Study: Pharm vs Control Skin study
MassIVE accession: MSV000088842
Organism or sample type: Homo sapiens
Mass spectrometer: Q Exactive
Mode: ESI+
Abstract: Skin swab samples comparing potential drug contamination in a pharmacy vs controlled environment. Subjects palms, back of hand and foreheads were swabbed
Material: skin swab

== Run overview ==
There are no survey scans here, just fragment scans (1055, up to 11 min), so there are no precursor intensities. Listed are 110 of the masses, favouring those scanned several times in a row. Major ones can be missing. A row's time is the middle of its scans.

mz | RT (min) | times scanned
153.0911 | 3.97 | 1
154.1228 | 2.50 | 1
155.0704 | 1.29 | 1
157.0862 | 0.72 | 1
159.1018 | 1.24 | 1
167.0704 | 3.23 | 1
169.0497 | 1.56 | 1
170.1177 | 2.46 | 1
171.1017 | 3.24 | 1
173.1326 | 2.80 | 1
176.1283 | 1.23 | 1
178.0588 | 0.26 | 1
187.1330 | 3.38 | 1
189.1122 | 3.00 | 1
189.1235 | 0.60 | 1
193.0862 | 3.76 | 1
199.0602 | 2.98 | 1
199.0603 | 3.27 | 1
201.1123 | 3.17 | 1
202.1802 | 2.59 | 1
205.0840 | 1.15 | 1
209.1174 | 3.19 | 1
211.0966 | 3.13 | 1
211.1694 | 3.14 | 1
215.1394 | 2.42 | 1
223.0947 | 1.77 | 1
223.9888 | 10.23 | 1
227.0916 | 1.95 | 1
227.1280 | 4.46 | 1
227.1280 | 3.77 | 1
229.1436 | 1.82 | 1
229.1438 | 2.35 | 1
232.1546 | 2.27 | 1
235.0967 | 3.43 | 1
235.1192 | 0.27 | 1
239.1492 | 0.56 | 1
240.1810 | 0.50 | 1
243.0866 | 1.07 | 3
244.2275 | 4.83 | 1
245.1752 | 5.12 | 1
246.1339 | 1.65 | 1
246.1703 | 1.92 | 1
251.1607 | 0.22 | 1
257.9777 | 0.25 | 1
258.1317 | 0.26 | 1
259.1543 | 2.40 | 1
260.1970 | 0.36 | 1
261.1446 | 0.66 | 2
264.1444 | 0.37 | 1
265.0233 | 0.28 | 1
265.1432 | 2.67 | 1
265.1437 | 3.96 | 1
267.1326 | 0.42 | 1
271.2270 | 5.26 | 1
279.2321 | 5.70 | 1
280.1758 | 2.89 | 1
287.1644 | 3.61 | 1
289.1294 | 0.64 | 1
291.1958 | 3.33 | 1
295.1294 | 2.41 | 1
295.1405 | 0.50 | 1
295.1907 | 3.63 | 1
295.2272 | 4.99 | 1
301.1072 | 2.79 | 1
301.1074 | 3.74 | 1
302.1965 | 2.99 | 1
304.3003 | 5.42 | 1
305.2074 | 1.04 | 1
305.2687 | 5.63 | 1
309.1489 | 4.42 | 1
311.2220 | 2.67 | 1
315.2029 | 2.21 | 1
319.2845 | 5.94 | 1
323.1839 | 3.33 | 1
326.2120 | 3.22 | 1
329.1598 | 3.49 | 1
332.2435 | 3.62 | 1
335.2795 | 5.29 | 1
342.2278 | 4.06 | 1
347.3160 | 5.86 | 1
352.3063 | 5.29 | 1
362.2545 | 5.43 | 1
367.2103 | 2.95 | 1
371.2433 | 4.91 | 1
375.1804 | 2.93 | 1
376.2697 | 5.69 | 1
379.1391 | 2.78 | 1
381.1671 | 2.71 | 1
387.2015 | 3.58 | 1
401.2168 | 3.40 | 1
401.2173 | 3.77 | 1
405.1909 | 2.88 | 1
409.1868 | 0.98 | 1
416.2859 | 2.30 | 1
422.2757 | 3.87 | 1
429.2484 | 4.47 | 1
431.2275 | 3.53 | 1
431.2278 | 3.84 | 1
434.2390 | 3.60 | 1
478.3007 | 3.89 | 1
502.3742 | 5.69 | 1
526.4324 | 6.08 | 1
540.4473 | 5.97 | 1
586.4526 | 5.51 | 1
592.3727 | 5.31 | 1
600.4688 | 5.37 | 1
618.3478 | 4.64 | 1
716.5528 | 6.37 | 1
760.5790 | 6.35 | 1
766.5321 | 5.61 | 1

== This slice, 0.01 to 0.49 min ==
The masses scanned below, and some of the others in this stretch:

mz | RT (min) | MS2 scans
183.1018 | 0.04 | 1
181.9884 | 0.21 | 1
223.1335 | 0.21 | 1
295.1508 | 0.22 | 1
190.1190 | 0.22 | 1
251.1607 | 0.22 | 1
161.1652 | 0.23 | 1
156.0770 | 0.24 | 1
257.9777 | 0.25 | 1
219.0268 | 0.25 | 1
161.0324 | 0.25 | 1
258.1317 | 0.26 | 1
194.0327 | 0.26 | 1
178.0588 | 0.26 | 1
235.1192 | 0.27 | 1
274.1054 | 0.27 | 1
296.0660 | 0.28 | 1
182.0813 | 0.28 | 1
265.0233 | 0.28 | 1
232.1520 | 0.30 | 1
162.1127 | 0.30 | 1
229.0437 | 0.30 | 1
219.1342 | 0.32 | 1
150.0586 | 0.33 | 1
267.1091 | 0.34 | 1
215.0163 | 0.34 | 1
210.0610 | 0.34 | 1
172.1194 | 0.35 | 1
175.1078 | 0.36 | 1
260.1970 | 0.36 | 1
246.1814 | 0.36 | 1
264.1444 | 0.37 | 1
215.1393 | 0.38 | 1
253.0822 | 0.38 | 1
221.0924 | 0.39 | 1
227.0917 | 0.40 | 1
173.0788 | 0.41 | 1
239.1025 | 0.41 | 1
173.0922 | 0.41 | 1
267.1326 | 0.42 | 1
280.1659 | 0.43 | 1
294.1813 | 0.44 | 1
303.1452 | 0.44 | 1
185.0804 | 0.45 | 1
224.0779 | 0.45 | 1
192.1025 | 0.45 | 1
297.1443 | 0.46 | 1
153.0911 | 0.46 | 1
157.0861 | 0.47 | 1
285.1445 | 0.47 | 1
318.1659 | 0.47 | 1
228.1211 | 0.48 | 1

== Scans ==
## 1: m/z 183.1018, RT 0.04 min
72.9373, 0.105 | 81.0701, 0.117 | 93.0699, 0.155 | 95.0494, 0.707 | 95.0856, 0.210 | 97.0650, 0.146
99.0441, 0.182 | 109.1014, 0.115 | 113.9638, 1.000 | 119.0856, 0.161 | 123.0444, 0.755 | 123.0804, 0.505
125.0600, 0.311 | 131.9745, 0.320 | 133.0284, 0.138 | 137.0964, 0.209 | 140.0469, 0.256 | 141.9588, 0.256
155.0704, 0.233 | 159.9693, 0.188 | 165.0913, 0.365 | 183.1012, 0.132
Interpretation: Ion C10H15O3+, likely [M+H]+ of C10H14O3; structure open.
Peak formulas, by exact mass:
- 81.0701: C6H9+
- 93.0699: C7H9+
- 95.0494: C6H7O+
- 95.0856: C7H11+
- 97.0650: C6H9O+
- 99.0441: C5H7O2+
- 109.1014: C8H13+
- 119.0856: C9H11+
- 123.0444: C7H7O2+
- 123.0804: C8H11O+
- 125.0600: C7H9O2+
- 137.0964: C9H13O+
- 140.0469: C7H8O3+•
- 155.0704: C8H11O3+
- 165.0913: C10H13O2+
- 183.1012: C10H15O3+ (precursor)

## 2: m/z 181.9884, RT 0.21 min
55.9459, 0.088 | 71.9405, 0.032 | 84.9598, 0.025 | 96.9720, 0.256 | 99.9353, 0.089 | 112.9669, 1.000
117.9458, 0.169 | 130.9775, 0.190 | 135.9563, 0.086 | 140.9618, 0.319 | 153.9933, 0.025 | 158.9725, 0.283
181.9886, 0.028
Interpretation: Likely inorganic or metal-containing ion.

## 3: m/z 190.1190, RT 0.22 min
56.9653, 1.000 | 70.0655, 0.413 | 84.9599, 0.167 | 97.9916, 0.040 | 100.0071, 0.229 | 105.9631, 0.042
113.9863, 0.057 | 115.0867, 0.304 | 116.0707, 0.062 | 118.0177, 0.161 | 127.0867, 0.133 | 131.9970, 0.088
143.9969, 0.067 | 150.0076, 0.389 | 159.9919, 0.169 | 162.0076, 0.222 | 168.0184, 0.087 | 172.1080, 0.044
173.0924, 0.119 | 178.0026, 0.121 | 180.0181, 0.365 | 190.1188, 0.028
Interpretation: Ion C7H16N3O3+, likely [M+H]+ of C7H15N3O3; structure open. Much of the strong signal is not assigned to this ion.

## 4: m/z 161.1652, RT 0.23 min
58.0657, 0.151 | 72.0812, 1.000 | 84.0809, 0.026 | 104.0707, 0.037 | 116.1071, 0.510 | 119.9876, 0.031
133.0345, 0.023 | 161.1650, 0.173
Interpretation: [M+H]+ of C8H20N2O; best candidate, uncertain: 2-[2-(dimethylamino)ethoxy]-N,N-dimethylethanamine, CN(C)CCOCCN(C)C.
Structure candidates for C8H20N2O [M+H]+, most likely first:
- 2-[2-(dimethylamino)ethoxy]-N,N-dimethylethanamine, CN(C)CCOCCN(C)C (66%)
- not listed (34%)
Peak formulas, by exact mass:
- 58.0657: C3H8N+
- 72.0812: C4H10N+
- 116.1071: C6H14NO+
- 161.1650: C8H21N2O+ (precursor)

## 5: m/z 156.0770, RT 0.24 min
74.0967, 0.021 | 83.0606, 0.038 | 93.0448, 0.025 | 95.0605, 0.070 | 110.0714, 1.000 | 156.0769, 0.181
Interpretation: histidine, NC(Cc1c[nH]cn1)C(=O)O; C6H9N3O2, [M+H]+. No standard was run.
Structure candidates for C6H9N3O2 [M+H]+, most likely first:
- histidine, NC(Cc1c[nH]cn1)C(=O)O (91%)
- not listed (9%)
Peak formulas, by exact mass:
- 95.0605: C5H7N2+
- 110.0714: C5H8N3+ histidine immonium
- 156.0769: C6H10N3O2+ (precursor)

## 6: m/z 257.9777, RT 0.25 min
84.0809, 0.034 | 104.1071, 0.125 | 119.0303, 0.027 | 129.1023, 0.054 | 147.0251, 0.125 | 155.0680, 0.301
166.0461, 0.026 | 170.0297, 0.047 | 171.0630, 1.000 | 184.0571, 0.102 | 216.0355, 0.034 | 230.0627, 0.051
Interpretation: Likely inorganic or metal-containing ion. A better scan would help confirm this.

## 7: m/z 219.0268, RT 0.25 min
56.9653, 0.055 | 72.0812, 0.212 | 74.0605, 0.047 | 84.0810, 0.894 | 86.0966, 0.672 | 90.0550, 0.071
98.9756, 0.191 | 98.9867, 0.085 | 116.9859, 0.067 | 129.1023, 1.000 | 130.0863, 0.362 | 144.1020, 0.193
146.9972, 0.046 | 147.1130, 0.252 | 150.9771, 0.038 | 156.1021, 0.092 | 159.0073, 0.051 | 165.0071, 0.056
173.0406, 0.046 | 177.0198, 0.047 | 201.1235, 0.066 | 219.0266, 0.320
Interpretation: Low-mass fragments fit 90.0550 C3H8NO2+.

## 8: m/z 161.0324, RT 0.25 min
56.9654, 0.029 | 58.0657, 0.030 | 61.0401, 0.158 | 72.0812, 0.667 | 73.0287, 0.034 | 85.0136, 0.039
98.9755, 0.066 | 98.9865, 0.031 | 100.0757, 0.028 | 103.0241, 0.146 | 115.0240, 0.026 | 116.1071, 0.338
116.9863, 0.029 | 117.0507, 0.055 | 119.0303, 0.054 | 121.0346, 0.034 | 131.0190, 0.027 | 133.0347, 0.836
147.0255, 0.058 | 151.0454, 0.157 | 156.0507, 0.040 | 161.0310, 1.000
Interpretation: Ion formula probably C6H6N2NaO2+. Another ion of the same compound would help confirm this.

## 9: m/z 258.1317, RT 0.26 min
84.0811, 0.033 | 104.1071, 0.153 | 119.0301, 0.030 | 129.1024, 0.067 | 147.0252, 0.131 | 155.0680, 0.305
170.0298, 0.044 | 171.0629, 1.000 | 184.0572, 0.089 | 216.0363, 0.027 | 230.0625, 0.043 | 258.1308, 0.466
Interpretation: Low-mass fragments fit 129.1024 C6H13N2O+, 104.1071 C5H14NO+. Possible markers: 104.1071 (choline).

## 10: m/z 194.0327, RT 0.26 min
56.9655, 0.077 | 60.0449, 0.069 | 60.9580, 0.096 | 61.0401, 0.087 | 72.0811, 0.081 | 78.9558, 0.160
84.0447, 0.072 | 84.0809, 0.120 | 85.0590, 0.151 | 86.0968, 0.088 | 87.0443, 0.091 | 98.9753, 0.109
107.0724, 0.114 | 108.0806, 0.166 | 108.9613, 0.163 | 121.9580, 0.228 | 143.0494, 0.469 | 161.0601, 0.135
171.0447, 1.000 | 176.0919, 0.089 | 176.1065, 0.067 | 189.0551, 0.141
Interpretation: Comes out with scan 5, and together they fit one molecule, C6H9N3O2, as [M+H]+ there and [M+K]+ here. So this ion is probably C6H9KN3O2+.

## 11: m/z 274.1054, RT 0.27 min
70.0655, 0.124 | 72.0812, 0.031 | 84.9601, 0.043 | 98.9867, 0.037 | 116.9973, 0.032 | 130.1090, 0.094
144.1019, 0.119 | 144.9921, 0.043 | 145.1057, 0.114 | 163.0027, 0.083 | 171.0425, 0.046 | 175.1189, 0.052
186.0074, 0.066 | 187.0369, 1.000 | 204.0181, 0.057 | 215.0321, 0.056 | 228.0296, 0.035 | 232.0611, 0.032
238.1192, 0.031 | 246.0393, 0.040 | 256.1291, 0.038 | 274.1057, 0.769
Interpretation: Ion C13H17NNaO4+, likely [M+Na]+ of C13H17NO4; structure open.
Structure candidates for C13H17NO4 [M+Na]+, most likely first:
- CCOC(=O)C(Cc1ccc(O)cc1)NC(C)=O (10%)
- not listed (90%)
Peak formulas, by exact mass:
- 70.0655: C4H8N+
- 144.1019: C7H14NO2+
- 171.0425: C9H8NaO2+
- 187.0369: C9H8NaO3+
- 215.0321: C10H8NaO4+
- 274.1057: C13H17NNaO4+ (precursor)

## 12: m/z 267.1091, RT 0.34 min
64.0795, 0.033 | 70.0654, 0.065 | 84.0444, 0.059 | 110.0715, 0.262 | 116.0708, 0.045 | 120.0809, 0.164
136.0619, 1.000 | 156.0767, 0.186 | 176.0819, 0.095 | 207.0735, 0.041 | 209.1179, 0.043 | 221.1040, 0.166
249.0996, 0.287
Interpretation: The ion is C11H15N4O4+. Class: Carboxylic acids and derivatives.
Peak formulas, by exact mass:
- 70.0654: C4H8N+
- 84.0444: C4H6NO+
- 110.0715: C5H8N3+
- 116.0708: C5H10NO2+
- 120.0809: C8H10N+
- 156.0767: C6H10N3O2+
- 176.0819: C9H10N3O+
- 221.1040: C10H13N4O2+
- 249.0996: C11H13N4O3+

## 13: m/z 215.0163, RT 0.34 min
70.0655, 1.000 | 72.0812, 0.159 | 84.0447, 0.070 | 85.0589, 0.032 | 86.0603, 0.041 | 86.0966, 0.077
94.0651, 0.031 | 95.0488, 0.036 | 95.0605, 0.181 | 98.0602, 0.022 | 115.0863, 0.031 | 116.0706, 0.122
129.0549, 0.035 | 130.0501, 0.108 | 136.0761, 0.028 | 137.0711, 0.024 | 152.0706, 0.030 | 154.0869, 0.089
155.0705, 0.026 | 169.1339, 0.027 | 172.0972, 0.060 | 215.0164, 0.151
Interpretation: No confident match or formula.

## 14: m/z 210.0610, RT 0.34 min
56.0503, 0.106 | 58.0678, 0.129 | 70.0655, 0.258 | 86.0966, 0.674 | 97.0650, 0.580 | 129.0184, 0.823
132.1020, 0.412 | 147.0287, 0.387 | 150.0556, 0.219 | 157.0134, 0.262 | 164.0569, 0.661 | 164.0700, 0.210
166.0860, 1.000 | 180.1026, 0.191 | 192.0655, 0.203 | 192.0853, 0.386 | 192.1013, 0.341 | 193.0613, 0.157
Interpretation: The ion is C6H12NO7+. A better scan would help confirm this.

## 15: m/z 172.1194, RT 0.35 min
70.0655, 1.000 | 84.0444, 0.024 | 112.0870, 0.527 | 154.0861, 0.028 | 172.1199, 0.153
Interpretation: Ion C6H14N5O+, likely [M+H]+ of C6H13N5O; structure open.
Peak formulas, by exact mass:
- 70.0655: C4H8N+
- 112.0870: C5H10N3+
- 172.1199: C6H14N5O+ (precursor)

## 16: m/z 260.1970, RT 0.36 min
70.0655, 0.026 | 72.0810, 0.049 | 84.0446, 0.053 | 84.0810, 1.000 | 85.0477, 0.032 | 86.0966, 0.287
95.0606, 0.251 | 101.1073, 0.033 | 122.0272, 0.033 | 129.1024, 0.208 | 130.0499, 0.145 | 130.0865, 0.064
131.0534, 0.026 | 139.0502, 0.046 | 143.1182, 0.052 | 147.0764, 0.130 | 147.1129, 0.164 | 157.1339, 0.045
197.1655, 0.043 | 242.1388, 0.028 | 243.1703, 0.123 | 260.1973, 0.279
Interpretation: Tentatively H-Lys-Leu-OH, CC(C)CC(NC(=O)C(N)CCCCN)C(=O)O or a related isomer (C12H25N3O3, [M+H]+).
Peak formulas, by exact mass:
- 72.0810: C4H10N+
- 84.0446: C4H6NO+
- 84.0810: C5H10N+
- 86.0966: C5H12N+
- 95.0606: C5H7N2+
- 129.1024: C6H13N2O+
- 130.0499: C5H8NO3+
- 130.0865: C6H12NO2+
- 139.0502: C6H7N2O2+
- 143.1182: C7H15N2O+
- 147.0764: C5H11N2O3+
- 147.1129: C6H15N2O2+
- 157.1339: C8H17N2O+
- 197.1655: C11H21N2O+
- 243.1703: C12H23N2O3+
- 260.1973: C12H26N3O3+ (precursor)

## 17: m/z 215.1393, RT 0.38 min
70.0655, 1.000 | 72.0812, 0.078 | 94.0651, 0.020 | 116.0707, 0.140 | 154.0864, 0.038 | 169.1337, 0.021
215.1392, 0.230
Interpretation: Ion C10H19N2O3+, likely [M+H]+ of C10H18N2O3; structure open.
Structure candidates for C10H18N2O3 [M+H]+, most likely first:
- H-Pro-Val-OH, CC(C)C(NC(=O)C1CCCN1)C(=O)O (11%)
- not listed (89%)
Peak formulas, by exact mass:
- 70.0655: C4H8N+
- 72.0812: C4H10N+
- 116.0707: C5H10NO2+
- 215.1392: C10H19N2O3+ (precursor)

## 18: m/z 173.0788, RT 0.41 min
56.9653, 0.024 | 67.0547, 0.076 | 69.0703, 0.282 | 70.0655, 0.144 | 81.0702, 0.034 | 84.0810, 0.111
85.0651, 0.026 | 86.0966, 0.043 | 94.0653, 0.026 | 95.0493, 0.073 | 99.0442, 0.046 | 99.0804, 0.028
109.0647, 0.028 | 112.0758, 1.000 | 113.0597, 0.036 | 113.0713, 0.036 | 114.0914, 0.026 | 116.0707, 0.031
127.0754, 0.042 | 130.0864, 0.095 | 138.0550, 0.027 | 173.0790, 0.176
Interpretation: Low-mass fragments fit 70.0655 C4H8N+.

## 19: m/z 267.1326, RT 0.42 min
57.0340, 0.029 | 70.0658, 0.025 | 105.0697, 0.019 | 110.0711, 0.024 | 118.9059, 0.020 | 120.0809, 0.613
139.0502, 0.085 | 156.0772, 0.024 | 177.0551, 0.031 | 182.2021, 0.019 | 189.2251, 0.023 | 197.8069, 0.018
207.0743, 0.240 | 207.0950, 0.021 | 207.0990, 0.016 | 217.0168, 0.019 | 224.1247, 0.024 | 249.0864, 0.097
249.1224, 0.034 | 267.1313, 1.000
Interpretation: Low-mass fragments fit 139.0502 C6H7N2O2+, 120.0809 C8H10N+. Possible markers: 120.0809 (phenylalanine immonium).

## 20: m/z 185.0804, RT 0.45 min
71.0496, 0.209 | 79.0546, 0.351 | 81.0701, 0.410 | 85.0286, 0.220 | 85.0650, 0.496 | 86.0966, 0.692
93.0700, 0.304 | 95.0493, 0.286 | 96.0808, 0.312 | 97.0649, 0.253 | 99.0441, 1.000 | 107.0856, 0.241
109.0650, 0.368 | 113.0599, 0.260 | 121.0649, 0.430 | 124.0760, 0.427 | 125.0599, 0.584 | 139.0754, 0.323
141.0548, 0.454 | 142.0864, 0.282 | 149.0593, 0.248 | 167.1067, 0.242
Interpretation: Mass differences fit 2 H2O to 149.0593, CH2O2 to 139.0754, C2H4O2 to 125.0599, CH2O2 + H2O to 121.0649. Low-mass fragments fit 141.0548 C7H9O3+, 125.0599 C7H9O2+, 124.0760 C7H10NO+, 121.0649 C8H9O+, 113.0599 C6H9O2+, 109.0650 C7H9O+, 107.0856 C8H11+, 99.0441 C5H7O2+, 97.0649 C6H9O+, 95.0493 C6H7O+, 93.0700 C7H9+, 85.0650 C5H9O+, 85.0286 C4H5O2+, 81.0701 C6H9+, 79.0546 C6H7+, 71.0496 C4H7O+.

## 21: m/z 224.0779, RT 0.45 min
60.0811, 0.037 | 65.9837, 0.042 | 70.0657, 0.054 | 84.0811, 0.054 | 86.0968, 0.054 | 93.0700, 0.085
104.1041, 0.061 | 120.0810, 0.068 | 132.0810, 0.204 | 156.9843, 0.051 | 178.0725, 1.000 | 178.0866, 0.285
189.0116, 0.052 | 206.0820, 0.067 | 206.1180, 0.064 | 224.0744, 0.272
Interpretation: Ion formula probably C8H10N5O3+. This spectrum alone may not be enough to confirm it.
Structure candidates for C8H9N5O3 [M+H]+, most likely first:
- 2-[(6-oxo-1,7-dihydropurin-2-yl)amino]propanoic acid, CC(Nc1nc2nc[nH]c2c(=O)[nH]1)C(=O)O (33%)
- not listed (67%)
Peak formulas, by exact mass:
- 70.0657: C4H8N+
- 84.0811: C5H10N+
- 178.0725: C7H8N5O+

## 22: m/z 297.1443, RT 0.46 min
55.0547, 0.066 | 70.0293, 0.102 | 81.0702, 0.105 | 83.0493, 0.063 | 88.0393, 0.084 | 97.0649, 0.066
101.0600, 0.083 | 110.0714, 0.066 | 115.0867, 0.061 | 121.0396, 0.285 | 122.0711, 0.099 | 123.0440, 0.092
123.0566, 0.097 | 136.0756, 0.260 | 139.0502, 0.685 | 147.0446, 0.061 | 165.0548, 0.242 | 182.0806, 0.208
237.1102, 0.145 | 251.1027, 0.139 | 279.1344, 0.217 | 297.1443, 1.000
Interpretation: Ion formula probably C14H21N2O5+. A better scan would help confirm this.
Peak formulas, by exact mass:
- 55.0547: C4H7+
- 70.0293: C3H4NO+
- 81.0702: C6H9+
- 83.0493: C5H7O+
- 88.0393: C3H6NO2+
- 97.0649: C6H9O+
- 101.0600: C5H9O2+
- 115.0867: C5H11N2O+
- 121.0396: C6H5N2O+
- 136.0756: C8H10NO+
- 139.0502: C6H7N2O2+
- 147.0446: C9H7O2+
- 165.0548: C9H9O3+
- 182.0806: C9H12NO3+
- 251.1027: C12H15N2O4+
- 279.1344: C14H19N2O4+
- 297.1443: C14H21N2O5+ (precursor)

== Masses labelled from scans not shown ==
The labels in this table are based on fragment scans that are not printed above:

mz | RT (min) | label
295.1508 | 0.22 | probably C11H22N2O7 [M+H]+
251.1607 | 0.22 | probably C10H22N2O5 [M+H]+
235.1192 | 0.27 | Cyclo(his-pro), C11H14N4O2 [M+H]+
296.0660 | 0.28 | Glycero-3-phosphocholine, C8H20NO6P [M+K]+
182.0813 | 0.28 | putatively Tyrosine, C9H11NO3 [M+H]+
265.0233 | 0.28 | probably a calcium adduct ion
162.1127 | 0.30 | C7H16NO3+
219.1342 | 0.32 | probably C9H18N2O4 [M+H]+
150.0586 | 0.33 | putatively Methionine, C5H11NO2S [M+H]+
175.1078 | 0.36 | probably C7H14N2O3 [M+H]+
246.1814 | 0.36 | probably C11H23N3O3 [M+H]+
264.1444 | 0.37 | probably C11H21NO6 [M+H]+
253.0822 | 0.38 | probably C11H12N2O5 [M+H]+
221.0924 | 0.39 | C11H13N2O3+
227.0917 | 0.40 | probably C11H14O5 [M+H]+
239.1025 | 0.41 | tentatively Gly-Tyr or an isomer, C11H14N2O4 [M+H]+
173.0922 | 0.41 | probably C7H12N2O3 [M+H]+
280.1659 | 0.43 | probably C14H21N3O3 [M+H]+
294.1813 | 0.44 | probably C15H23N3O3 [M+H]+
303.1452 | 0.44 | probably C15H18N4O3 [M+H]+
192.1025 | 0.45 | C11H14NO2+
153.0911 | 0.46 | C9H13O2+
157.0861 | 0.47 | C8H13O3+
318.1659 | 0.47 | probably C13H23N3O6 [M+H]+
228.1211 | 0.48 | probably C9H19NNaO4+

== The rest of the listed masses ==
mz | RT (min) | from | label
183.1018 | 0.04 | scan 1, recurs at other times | probably C10H14O3 [M+H]+ (perhaps background, or a peak's tail)
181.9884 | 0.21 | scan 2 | probably an inorganic or metal-containing ion
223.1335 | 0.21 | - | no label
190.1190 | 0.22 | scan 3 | probably C7H15N3O3 [M+H]+ (the spectrum may be mixed)
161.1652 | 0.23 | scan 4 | tentatively 2-[2-(dimethylamino)ethoxy]-N,N-dimethylethanamine, C8H20N2O [M+H]+, usually a lab contaminant
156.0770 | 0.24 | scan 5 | histidine, C6H9N3O2 [M+H]+
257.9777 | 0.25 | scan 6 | probably an inorganic or metal-containing ion
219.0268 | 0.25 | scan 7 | no label
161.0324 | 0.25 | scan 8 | tentatively C6H6N2NaO2+
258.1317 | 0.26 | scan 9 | no label
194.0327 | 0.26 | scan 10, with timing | probably [M+K]+ of the molecule that gives 156.0770 (histidine)
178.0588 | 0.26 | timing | probably [M+Na]+ of the molecule that gives 156.0770 (histidine)
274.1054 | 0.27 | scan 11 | probably C13H17NO4 [M+Na]+
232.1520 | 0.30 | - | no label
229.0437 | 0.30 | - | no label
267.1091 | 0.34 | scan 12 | C11H15N4O4+
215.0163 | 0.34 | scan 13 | no label
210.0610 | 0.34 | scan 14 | probably C6H12NO7+
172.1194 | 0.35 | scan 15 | probably C6H13N5O [M+H]+
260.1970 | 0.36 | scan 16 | tentatively H-Lys-Leu-OH or an isomer, C12H25N3O3 [M+H]+
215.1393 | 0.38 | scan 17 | probably C10H18N2O3 [M+H]+
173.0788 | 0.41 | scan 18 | no label
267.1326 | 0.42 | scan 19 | no label
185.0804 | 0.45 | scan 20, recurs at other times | no label (perhaps background, or a peak's tail)
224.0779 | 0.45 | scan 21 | tentatively C8H10N5O3+
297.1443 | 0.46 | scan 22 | tentatively C14H21N2O5+
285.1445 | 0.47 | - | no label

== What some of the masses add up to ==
- At 0.24 min, 3 masses probably come from one molecule, histidine (C6H9N3O2): 156.0770 [M+H]+, 178.0588 [M+Na]+ and 194.0327 [M+K]+.